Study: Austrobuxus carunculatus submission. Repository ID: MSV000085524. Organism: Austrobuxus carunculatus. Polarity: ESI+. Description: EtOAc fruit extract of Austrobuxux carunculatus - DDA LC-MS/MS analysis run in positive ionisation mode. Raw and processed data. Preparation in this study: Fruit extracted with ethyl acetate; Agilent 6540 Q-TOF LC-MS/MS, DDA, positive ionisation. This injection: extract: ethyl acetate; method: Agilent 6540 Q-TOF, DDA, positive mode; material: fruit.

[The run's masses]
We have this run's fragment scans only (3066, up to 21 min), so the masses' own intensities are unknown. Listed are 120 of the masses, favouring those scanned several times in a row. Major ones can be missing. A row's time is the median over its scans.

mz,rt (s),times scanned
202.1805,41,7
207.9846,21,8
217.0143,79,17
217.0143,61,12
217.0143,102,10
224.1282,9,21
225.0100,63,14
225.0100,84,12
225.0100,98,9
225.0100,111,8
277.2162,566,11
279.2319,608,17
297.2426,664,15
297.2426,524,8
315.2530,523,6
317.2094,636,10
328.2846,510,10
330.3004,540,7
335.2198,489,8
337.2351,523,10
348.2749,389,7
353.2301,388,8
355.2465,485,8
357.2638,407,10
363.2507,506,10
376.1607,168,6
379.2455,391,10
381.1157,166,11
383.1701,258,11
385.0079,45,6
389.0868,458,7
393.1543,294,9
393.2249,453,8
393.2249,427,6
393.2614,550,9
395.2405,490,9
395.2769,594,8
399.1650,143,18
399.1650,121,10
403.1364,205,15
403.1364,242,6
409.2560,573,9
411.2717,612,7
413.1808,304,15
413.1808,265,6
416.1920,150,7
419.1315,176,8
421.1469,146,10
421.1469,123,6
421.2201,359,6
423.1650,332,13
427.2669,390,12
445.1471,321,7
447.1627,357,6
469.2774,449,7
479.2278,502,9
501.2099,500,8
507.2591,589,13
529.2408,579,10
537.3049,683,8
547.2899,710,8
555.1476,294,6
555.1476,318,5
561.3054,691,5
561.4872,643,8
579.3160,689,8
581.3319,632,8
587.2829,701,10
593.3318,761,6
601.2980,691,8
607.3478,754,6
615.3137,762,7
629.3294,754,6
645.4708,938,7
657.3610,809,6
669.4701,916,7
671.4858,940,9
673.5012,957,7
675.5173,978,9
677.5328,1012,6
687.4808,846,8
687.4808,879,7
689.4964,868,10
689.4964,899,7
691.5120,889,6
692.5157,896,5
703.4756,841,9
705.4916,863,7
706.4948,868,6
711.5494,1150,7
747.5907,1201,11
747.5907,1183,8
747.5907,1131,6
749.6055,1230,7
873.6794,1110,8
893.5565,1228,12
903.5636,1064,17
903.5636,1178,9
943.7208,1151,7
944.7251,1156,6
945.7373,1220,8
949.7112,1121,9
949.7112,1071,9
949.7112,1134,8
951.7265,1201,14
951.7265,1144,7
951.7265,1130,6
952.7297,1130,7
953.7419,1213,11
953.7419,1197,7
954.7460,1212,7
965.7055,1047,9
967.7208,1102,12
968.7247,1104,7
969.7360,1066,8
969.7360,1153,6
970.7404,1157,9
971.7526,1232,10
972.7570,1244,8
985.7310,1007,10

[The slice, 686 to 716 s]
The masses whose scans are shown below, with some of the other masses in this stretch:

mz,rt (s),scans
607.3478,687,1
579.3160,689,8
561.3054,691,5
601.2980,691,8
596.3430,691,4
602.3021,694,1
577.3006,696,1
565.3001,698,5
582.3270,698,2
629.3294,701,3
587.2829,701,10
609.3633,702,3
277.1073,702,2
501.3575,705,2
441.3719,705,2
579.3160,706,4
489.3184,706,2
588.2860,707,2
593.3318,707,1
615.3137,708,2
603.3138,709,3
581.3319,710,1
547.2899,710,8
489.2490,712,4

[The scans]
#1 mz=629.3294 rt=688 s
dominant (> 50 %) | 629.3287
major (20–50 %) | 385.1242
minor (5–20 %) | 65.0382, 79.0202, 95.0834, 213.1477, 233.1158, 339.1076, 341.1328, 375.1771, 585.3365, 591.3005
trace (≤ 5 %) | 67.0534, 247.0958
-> Ion formula probably C33H50NaO10+. This ion alone may not settle the call. (p = 0.82).
Annotated peaks:
- m/z 629.3287 C33H50NaO10+ (precursor)
- m/z 385.1242 C19H22NaO7+
- m/z 375.1771 C19H28NaO6+
- m/z 341.1328 C27H17+
- m/z 339.1076 C16H19O8+
- m/z 247.0958 C14H15O4+
- m/z 213.1477 C12H21O3+
- m/z 67.0534 C5H7+
- m/z 65.0382 C5H5+

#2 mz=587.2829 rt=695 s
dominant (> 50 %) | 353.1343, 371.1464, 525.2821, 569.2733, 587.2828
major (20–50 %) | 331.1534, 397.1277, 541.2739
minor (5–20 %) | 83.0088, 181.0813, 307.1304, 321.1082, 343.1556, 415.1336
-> Likely formula C30H44O10 ([M+Na]+, ion C30H44NaO10+). (p = 0.95).
Annotated peaks:
- m/z 587.2828 C30H44NaO10+ (precursor)
- m/z 569.2733 C30H42NaO9+ loss of H2O
- m/z 525.2821 C29H42NaO7+ loss of CH2O3
- m/z 371.1464 C19H24NaO6+
- m/z 353.1343 C19H22NaO5+
- m/z 331.1534 C19H23O5+
- m/z 321.1082 C18H18NaO4+
- m/z 307.1304 C18H20NaO3+

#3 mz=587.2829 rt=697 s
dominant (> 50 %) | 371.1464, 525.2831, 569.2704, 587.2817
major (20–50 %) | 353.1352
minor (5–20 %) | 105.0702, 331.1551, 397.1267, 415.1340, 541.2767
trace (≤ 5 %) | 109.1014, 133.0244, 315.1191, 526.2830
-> Likely formula C30H44O10 ([M+Na]+, ion C30H44NaO10+). (p = 0.96).
Annotated peaks:
- m/z 587.2817 C30H44NaO10+ (precursor)
- m/z 569.2704 C30H42NaO9+ loss of H2O
- m/z 541.2767 C29H42NaO8+ loss of CH2O2
- m/z 525.2831 C29H42NaO7+ loss of CH2O3
- m/z 397.1267 C20H22NaO7+
- m/z 371.1464 C19H24NaO6+
- m/z 353.1352 C19H22NaO5+
- m/z 315.1191 C16H20NaO5+
- m/z 109.1014 C8H13+
- m/z 105.0702 C8H9+

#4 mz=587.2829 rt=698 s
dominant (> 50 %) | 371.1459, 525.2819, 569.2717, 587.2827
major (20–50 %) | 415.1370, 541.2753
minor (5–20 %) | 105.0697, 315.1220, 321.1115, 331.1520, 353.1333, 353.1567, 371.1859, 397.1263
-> Likely formula C30H44O10 ([M+Na]+, ion C30H44NaO10+). (p = 0.96).
Annotated peaks:
- m/z 587.2827 C30H44NaO10+ (precursor)
- m/z 569.2717 C30H42NaO9+ loss of H2O
- m/z 541.2753 C29H42NaO8+ loss of CH2O2
- m/z 525.2819 C29H42NaO7+ loss of CH2O3
- m/z 415.1370 C20H24NaO8+
- m/z 397.1263 C20H22NaO7+
- m/z 371.1859 C22H27O5+
- m/z 371.1459 C19H24NaO6+
- m/z 353.1567 C16H26NaO7+
- m/z 331.1520 C17H24NaO5+
- m/z 321.1115 C20H17O4+
- m/z 315.1220 C18H19O5+
- m/z 105.0697 C8H9+

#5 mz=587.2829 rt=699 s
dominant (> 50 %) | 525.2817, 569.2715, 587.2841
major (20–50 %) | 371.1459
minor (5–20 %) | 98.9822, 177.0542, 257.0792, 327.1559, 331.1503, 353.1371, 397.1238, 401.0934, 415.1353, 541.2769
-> Likely formula C30H44O10 ([M+Na]+, ion C30H44NaO10+). (p = 0.95).
Annotated peaks:
- m/z 587.2841 C30H44NaO10+ (precursor)
- m/z 569.2715 C30H42NaO9+ loss of H2O
- m/z 541.2769 C29H42NaO8+ loss of CH2O2
- m/z 525.2817 C29H42NaO7+ loss of CH2O3
- m/z 415.1353 C20H24NaO8+
- m/z 397.1238 C20H22NaO7+
- m/z 371.1459 C19H24NaO6+
- m/z 331.1503 C17H24NaO5+
- m/z 327.1559 C18H24NaO4+
- m/z 177.0542 C10H9O3+

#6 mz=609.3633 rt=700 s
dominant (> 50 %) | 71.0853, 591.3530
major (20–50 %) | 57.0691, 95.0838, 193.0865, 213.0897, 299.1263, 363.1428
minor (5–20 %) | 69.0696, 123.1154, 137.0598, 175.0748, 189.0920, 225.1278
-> Likely formula C33H52O10 ([M+H]+, ion C33H53O10+). (p = 0.84).
Annotated peaks:
- m/z 591.3530 C33H51O9+ loss of H2O
- m/z 363.1428 C19H23O7+
- m/z 299.1263 C18H19O4+
- m/z 225.1278 C16H17O+
- m/z 193.0865 C11H13O3+
- m/z 175.0748 C11H11O2+
- m/z 137.0598 C8H9O2+
- m/z 71.0853 C5H11+
- m/z 69.0696 C5H9+
- m/z 57.0691 C4H9+

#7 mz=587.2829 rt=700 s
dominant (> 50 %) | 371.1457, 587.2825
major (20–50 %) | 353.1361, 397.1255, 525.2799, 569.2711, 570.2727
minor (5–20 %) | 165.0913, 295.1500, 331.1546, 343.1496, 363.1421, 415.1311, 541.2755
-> Likely formula C30H44O10 ([M+Na]+, ion C30H44NaO10+). (p = 0.94).
Annotated peaks:
- m/z 587.2825 C30H44NaO10+ (precursor)
- m/z 569.2711 C30H42NaO9+ loss of H2O
- m/z 541.2755 C29H42NaO8+ loss of CH2O2
- m/z 525.2799 C29H42NaO7+ loss of CH2O3
- m/z 397.1255 C20H22NaO7+
- m/z 371.1457 C19H24NaO6+
- m/z 353.1361 C19H22NaO5+
- m/z 331.1546 C19H23O5+
- m/z 165.0913 C10H13O2+

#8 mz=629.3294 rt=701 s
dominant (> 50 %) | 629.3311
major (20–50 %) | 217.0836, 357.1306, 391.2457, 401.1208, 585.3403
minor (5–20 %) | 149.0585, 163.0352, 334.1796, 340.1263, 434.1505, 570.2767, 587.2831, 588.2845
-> Ion formula probably C33H50NaO10+. (p = 0.58).
Annotated peaks:
- m/z 629.3311 C33H50NaO10+ (precursor)
- m/z 587.2831 C30H44NaO10+ loss of C3H6
- m/z 585.3403 C32H50NaO8+ loss of CO2
- m/z 401.1208 C19H22NaO8+
- m/z 391.2457 C21H36NaO5+
- m/z 357.1306 C18H22NaO6+
- m/z 217.0836 C11H14NaO3+

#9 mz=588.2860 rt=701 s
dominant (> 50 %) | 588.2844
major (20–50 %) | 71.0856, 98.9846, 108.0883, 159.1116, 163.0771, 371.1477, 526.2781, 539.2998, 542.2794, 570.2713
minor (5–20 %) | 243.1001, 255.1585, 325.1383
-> Ion formula C30H44NaO10+; adduct and structure open. The selected precursor is its M+1 isotope peak.

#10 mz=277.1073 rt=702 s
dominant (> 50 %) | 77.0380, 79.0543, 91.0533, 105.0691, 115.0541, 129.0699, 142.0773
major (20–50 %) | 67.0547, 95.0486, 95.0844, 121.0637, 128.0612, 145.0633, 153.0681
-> Likely formula C15H16O5 ([M+H]+, ion C15H17O5+). (p = 0.95).
Annotated peaks:
- m/z 142.0773 C11H10+•
- m/z 129.0699 C10H9+
- m/z 128.0612 C10H8+•
- m/z 121.0637 C8H9O+
- m/z 115.0541 C9H7+
- m/z 105.0691 C8H9+
- m/z 95.0486 C6H7O+
- m/z 91.0533 C7H7+
- m/z 79.0543 C6H7+
- m/z 77.0380 C6H5+
- m/z 67.0547 C5H7+

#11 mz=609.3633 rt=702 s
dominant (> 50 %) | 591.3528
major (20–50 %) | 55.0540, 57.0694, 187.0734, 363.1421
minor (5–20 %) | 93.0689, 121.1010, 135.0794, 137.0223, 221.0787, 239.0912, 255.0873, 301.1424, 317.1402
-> Likely formula C33H52O10 ([M+H]+, ion C33H53O10+). A better scan would help confirm this. (p = 0.78).
Annotated peaks:
- m/z 591.3528 C33H51O9+ loss of H2O
- m/z 363.1421 C19H23O7+
- m/z 301.1424 C18H21O4+
- m/z 239.0912 C12H15O5+
- m/z 137.0223 C7H5O3+
- m/z 135.0794 C9H11O+
- m/z 121.1010 C9H13+
- m/z 93.0689 C7H9+
- m/z 57.0694 C4H9+
- m/z 55.0540 C4H7+

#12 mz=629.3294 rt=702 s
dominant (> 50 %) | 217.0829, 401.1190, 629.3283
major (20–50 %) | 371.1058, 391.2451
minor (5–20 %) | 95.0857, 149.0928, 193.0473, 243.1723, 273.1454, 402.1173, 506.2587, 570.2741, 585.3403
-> Neutral losses: CO2 to 585.3403. Low-mass fragments fit 95.0857 C7H11+.

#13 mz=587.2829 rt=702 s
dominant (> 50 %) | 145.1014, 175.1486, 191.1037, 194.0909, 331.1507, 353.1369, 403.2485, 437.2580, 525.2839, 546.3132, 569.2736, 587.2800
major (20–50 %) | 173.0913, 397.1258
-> Ion formula probably C30H44NaO10+. (p = 0.66).
Annotated peaks:
- m/z 587.2800 C30H44NaO10+ (precursor)
- m/z 569.2736 C30H42NaO9+ loss of H2O
- m/z 403.2485 C24H35O5+
- m/z 397.1258 C20H22NaO7+
- m/z 331.1507 C17H24NaO5+
- m/z 191.1037 C10H16NaO2+
- m/z 175.1486 C13H19+
- m/z 145.1014 C11H13+

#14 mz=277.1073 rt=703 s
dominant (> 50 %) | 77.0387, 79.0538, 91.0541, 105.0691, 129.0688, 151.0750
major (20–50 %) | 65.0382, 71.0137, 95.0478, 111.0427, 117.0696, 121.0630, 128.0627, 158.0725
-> Likely formula C15H16O5 ([M+H]+, ion C15H17O5+). (p = 0.85).
Candidates for C15H18O6 [M+H-H2O]+, with the chance of each:
- Tutin, C=C(C)C1C2OC(=O)C1C1(O)C3OC3C3(CO3)C1(C)C2O: 12%
- not listed: 88%
Annotated peaks:
- m/z 158.0725 C11H10O+•
- m/z 151.0750 C9H11O2+
- m/z 129.0688 C10H9+
- m/z 128.0627 C10H8+•
- m/z 117.0696 C9H9+
- m/z 105.0691 C8H9+
- m/z 91.0541 C7H7+
- m/z 79.0538 C6H7+
- m/z 77.0387 C6H5+
- m/z 71.0137 C3H3O2+
- m/z 65.0382 C5H5+

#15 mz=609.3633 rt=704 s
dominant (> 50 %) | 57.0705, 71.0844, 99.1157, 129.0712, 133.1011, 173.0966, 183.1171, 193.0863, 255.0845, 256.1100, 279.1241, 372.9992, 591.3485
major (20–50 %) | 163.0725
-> Ion formula C33H53O10+; adduct and structure open. A better scan would help confirm this.

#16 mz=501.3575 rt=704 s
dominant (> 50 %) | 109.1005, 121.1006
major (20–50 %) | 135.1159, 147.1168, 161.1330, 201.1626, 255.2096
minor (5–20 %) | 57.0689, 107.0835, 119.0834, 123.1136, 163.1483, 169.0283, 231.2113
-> Ion formula C31H49O5+; adduct and structure open. (p = 0.98).
Annotated peaks:
- m/z 255.2096 C19H27+
- m/z 231.2113 C17H27+
- m/z 201.1626 C15H21+
- m/z 163.1483 C12H19+
- m/z 161.1330 C12H17+
- m/z 147.1168 C11H15+
- m/z 135.1159 C10H15+
- m/z 121.1006 C9H13+
- m/z 109.1005 C8H13+
- m/z 57.0689 C4H9+

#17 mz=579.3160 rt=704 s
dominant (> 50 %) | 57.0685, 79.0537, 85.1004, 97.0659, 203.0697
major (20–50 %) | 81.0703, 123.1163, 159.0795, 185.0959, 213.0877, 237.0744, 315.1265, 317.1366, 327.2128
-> Ion formula probably C31H47O10+. (p = 0.81).
Annotated peaks:
- m/z 203.0697 C12H11O3+
- m/z 185.0959 C13H13O+
- m/z 159.0795 C11H11O+
- m/z 123.1163 C9H15+
- m/z 85.1004 C6H13+
- m/z 81.0703 C6H9+
- m/z 79.0537 C6H7+

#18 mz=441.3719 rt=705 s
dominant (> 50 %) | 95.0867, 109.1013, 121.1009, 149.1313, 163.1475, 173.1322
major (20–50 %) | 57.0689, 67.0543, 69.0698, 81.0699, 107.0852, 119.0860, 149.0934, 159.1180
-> Likely formula C30H48O2 ([M+H]+, ion C30H49O2+). (p = 0.79). Class: Prenol lipids.
Annotated peaks:
- m/z 173.1322 C13H17+
- m/z 163.1475 C12H19+
- m/z 149.1313 C11H17+
- m/z 121.1009 C9H13+
- m/z 119.0860 C9H11+
- m/z 109.1013 C8H13+
- m/z 107.0852 C8H11+
- m/z 81.0699 C6H9+
- m/z 69.0698 C5H9+
- m/z 67.0543 C5H7+
- m/z 57.0689 C4H9+

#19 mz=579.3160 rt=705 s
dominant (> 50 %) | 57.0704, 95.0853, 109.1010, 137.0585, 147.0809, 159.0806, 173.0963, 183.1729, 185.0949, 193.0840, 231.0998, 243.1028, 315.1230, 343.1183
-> Ion formula probably C31H47O10+. A better scan would help confirm this.

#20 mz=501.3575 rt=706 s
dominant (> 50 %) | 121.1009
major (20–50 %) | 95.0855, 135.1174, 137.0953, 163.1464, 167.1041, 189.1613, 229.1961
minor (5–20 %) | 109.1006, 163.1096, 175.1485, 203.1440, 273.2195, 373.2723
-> Ion formula C31H49O5+; adduct and structure open. (p = 0.99).
Annotated peaks:
- m/z 373.2723 C24H37O3+
- m/z 175.1485 C13H19+
- m/z 137.0953 C9H13O+
- m/z 135.1174 C10H15+
- m/z 121.1009 C9H13+
- m/z 109.1006 C8H13+
- m/z 95.0855 C7H11+

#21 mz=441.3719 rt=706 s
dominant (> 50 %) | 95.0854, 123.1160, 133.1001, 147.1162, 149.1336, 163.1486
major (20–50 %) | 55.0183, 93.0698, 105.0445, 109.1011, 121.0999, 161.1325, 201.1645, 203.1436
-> Ion formula C30H49O2+; adduct and structure open. (p = 0.99).
Annotated peaks:
- m/z 203.1436 C14H19O+
- m/z 201.1645 C15H21+
- m/z 163.1486 C12H19+
- m/z 161.1325 C12H17+
- m/z 147.1162 C11H15+
- m/z 133.1001 C10H13+
- m/z 123.1160 C9H15+
- m/z 109.1011 C8H13+
- m/z 95.0854 C7H11+
- m/z 93.0698 C7H9+
- m/z 55.0183 C3H3O+

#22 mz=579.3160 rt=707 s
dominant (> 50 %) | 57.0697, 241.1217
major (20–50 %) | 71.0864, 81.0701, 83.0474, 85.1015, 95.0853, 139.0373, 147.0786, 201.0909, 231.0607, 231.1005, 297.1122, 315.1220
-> Ion formula probably C31H47O10+. (p = 0.59).
Annotated peaks:
- m/z 315.1220 C18H19O5+
- m/z 297.1122 C18H17O4+
- m/z 241.1217 C16H17O2+
- m/z 231.1005 C14H15O3+
- m/z 201.0909 C13H13O2+
- m/z 95.0853 C7H11+
- m/z 85.1015 C6H13+
- m/z 81.0701 C6H9+
- m/z 71.0864 C5H11+
- m/z 57.0697 C4H9+

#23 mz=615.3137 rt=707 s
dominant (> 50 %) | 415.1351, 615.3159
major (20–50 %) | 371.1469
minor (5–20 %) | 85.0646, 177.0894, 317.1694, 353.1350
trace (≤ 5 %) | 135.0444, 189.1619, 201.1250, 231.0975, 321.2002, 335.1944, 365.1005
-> Ion formula probably C32H48NaO10+. This ion alone may not settle the call. (p = 0.80).
Annotated peaks:
- m/z 615.3159 C32H48NaO10+ (precursor)
- m/z 415.1351 C20H24NaO8+
- m/z 371.1469 C19H24NaO6+
- m/z 353.1350 C19H22NaO5+
- m/z 201.1250 C12H18NaO+
- m/z 177.0894 C9H14NaO2+
- m/z 135.0444 C8H7O2+
- m/z 85.0646 C5H9O+

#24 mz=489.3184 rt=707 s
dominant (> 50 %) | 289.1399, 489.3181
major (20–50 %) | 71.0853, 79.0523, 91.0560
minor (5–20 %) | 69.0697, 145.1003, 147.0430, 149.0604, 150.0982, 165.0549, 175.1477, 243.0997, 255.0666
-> Ion formula probably C27H46NaO6+. (p = 0.62).
Annotated peaks:
- m/z 489.3181 C27H46NaO6+ (precursor)
- m/z 289.1399 C15H22NaO4+
- m/z 243.0997 C13H16NaO3+
- m/z 175.1477 C13H19+
- m/z 165.0549 C9H9O3+
- m/z 149.0604 C9H9O2+
- m/z 147.0430 C9H7O2+
- m/z 145.1003 C11H13+
- m/z 71.0853 C5H11+
- m/z 69.0697 C5H9+

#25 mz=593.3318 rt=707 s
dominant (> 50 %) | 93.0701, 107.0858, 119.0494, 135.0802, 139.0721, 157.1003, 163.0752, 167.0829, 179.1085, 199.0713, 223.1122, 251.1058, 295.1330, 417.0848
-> Ion formula probably C32H49O10+. (p = 0.81).
Annotated peaks:
- m/z 295.1330 C19H19O3+
- m/z 251.1058 C17H15O2+
- m/z 223.1122 C16H15O+
- m/z 163.0752 C10H11O2+
- m/z 157.1003 C12H13+
- m/z 135.0802 C9H11O+
- m/z 119.0494 C8H7O+
- m/z 107.0858 C8H11+
- m/z 93.0701 C7H9+

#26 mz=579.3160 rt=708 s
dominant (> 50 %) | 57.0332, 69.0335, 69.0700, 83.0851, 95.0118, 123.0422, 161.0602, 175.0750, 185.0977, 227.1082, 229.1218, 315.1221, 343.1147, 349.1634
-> Ion formula probably C31H47O10+. A better scan would help confirm this. (p = 0.79).
Annotated peaks:
- m/z 349.1634 C19H25O6+
- m/z 315.1221 C18H19O5+
- m/z 229.1218 C15H17O2+
- m/z 175.0750 C11H11O2+
- m/z 161.0602 C10H9O2+
- m/z 95.0118 C5H3O2+
- m/z 83.0851 C6H11+
- m/z 69.0700 C5H9+
- m/z 69.0335 C4H5O+
- m/z 57.0332 C3H5O+

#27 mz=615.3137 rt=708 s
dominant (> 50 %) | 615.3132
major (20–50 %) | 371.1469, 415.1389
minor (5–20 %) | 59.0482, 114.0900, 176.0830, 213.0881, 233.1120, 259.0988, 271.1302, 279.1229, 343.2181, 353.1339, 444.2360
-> Ion formula probably C32H48NaO10+. This ion alone may not settle the call.

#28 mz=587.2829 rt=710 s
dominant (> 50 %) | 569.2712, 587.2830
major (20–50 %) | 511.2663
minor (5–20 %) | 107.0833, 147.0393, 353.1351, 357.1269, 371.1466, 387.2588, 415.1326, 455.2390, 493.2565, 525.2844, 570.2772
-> Ion formula C30H44NaO10+; adduct and structure open. (p = 0.92).
Annotated peaks:
- m/z 587.2830 C30H44NaO10+ (precursor)
- m/z 569.2712 C30H42NaO9+ loss of H2O
- m/z 511.2663 C28H40NaO7+ loss of C2H4O3
- m/z 455.2390 C25H36NaO6+
- m/z 371.1466 C19H24NaO6+
- m/z 353.1351 C19H22NaO5+

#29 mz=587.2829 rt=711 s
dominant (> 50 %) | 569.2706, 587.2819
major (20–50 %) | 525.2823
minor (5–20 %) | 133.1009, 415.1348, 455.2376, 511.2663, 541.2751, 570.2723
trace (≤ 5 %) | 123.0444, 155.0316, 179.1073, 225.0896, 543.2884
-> Likely formula C30H44O10 ([M+Na]+, ion C30H44NaO10+). (p = 0.98).
Annotated peaks:
- m/z 587.2819 C30H44NaO10+ (precursor)
- m/z 569.2706 C30H42NaO9+ loss of H2O
- m/z 541.2751 C29H42NaO8+ loss of CH2O2
- m/z 525.2823 C29H42NaO7+ loss of CH2O3
- m/z 511.2663 C28H40NaO7+ loss of C2H4O3
- m/z 415.1348 C20H24NaO8+
- m/z 179.1073 C11H15O2+
- m/z 155.0316 C5H8NaO4+
- m/z 133.1009 C10H13+

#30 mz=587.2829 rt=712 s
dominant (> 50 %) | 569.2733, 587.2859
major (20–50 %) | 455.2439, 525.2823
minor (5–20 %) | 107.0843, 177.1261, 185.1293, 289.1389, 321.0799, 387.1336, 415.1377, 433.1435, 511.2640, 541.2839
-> C26H36FN10O5+ fits the precursor's mass; [M+H]+ of C26H35FN10O5. Structure not assigned.
Annotated peaks:
- m/z 587.2859 C26H36FN10O5+ (precursor)
- m/z 569.2733 C26H34FN10O4+ loss of H2O
- m/z 525.2823 C25H34FN10O2+ loss of CH2O3
- m/z 415.1377 C16H16FN10O3+

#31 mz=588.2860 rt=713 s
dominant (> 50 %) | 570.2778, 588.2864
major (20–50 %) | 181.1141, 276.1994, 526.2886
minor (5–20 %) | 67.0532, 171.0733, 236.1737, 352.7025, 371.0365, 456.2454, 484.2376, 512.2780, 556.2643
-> Ion formula C30H44NaO10+; adduct and structure open. The selected precursor is its M+1 isotope peak. (p = 0.90)

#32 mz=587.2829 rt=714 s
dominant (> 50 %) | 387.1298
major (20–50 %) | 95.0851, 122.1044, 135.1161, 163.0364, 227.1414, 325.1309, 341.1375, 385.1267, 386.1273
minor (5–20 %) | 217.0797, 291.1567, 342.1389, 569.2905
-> Ion formula probably C30H44NaO10+.

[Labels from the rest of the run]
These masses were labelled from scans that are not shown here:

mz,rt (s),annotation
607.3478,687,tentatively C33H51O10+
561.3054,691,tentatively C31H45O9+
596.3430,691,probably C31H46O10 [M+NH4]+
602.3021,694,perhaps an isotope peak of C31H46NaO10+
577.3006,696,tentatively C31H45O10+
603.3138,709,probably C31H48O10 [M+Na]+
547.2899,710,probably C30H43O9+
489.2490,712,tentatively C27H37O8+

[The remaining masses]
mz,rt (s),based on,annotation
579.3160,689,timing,probably [M+H]+ of the molecule that gives 596.3430 (C31H46O10)
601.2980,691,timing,probably [M+Na]+ of the molecule that gives 596.3430 (C31H46O10)
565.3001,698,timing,probably [M+H]+ of the molecule that gives 587.2829 (C30H44O10)
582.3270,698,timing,probably [M+NH4]+ of the molecule that gives 587.2829 (C30H44O10)
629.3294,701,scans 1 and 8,tentatively C33H50NaO10+
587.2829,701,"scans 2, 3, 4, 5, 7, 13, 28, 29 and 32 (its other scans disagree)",probably C30H44O10 [M+Na]+
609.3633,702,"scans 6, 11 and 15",probably C33H52O10 [M+H]+
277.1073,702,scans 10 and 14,probably C15H16O5 [M+H]+
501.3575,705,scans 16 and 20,C31H49O5+
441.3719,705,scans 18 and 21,probably C30H48O2 [M+H]+
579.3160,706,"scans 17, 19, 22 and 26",tentatively C31H47O10+
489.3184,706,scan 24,tentatively C27H46NaO6+
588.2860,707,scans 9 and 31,perhaps an isotope peak of C30H44NaO10+
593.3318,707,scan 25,tentatively C32H49O10+
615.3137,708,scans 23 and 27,tentatively C32H48NaO10+
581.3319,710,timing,probably [M+H]+ of the molecule that gives 603.3138 (C31H48O10)

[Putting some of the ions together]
- At 691 s, 3 masses probably come from one molecule, C31H46O10: 596.3430 [M+NH4]+, 579.3160 [M+H]+ and 601.2980 [M+Na]+.
- At 701 s, 3 masses probably come from one molecule, C30H44O10: 587.2829 [M+Na]+, 565.3001 [M+H]+ and 582.3270 [M+NH4]+.
- At 709 s, 2 masses probably come from one molecule, C31H48O10: 603.3138 [M+Na]+ and 581.3319 [M+H]+.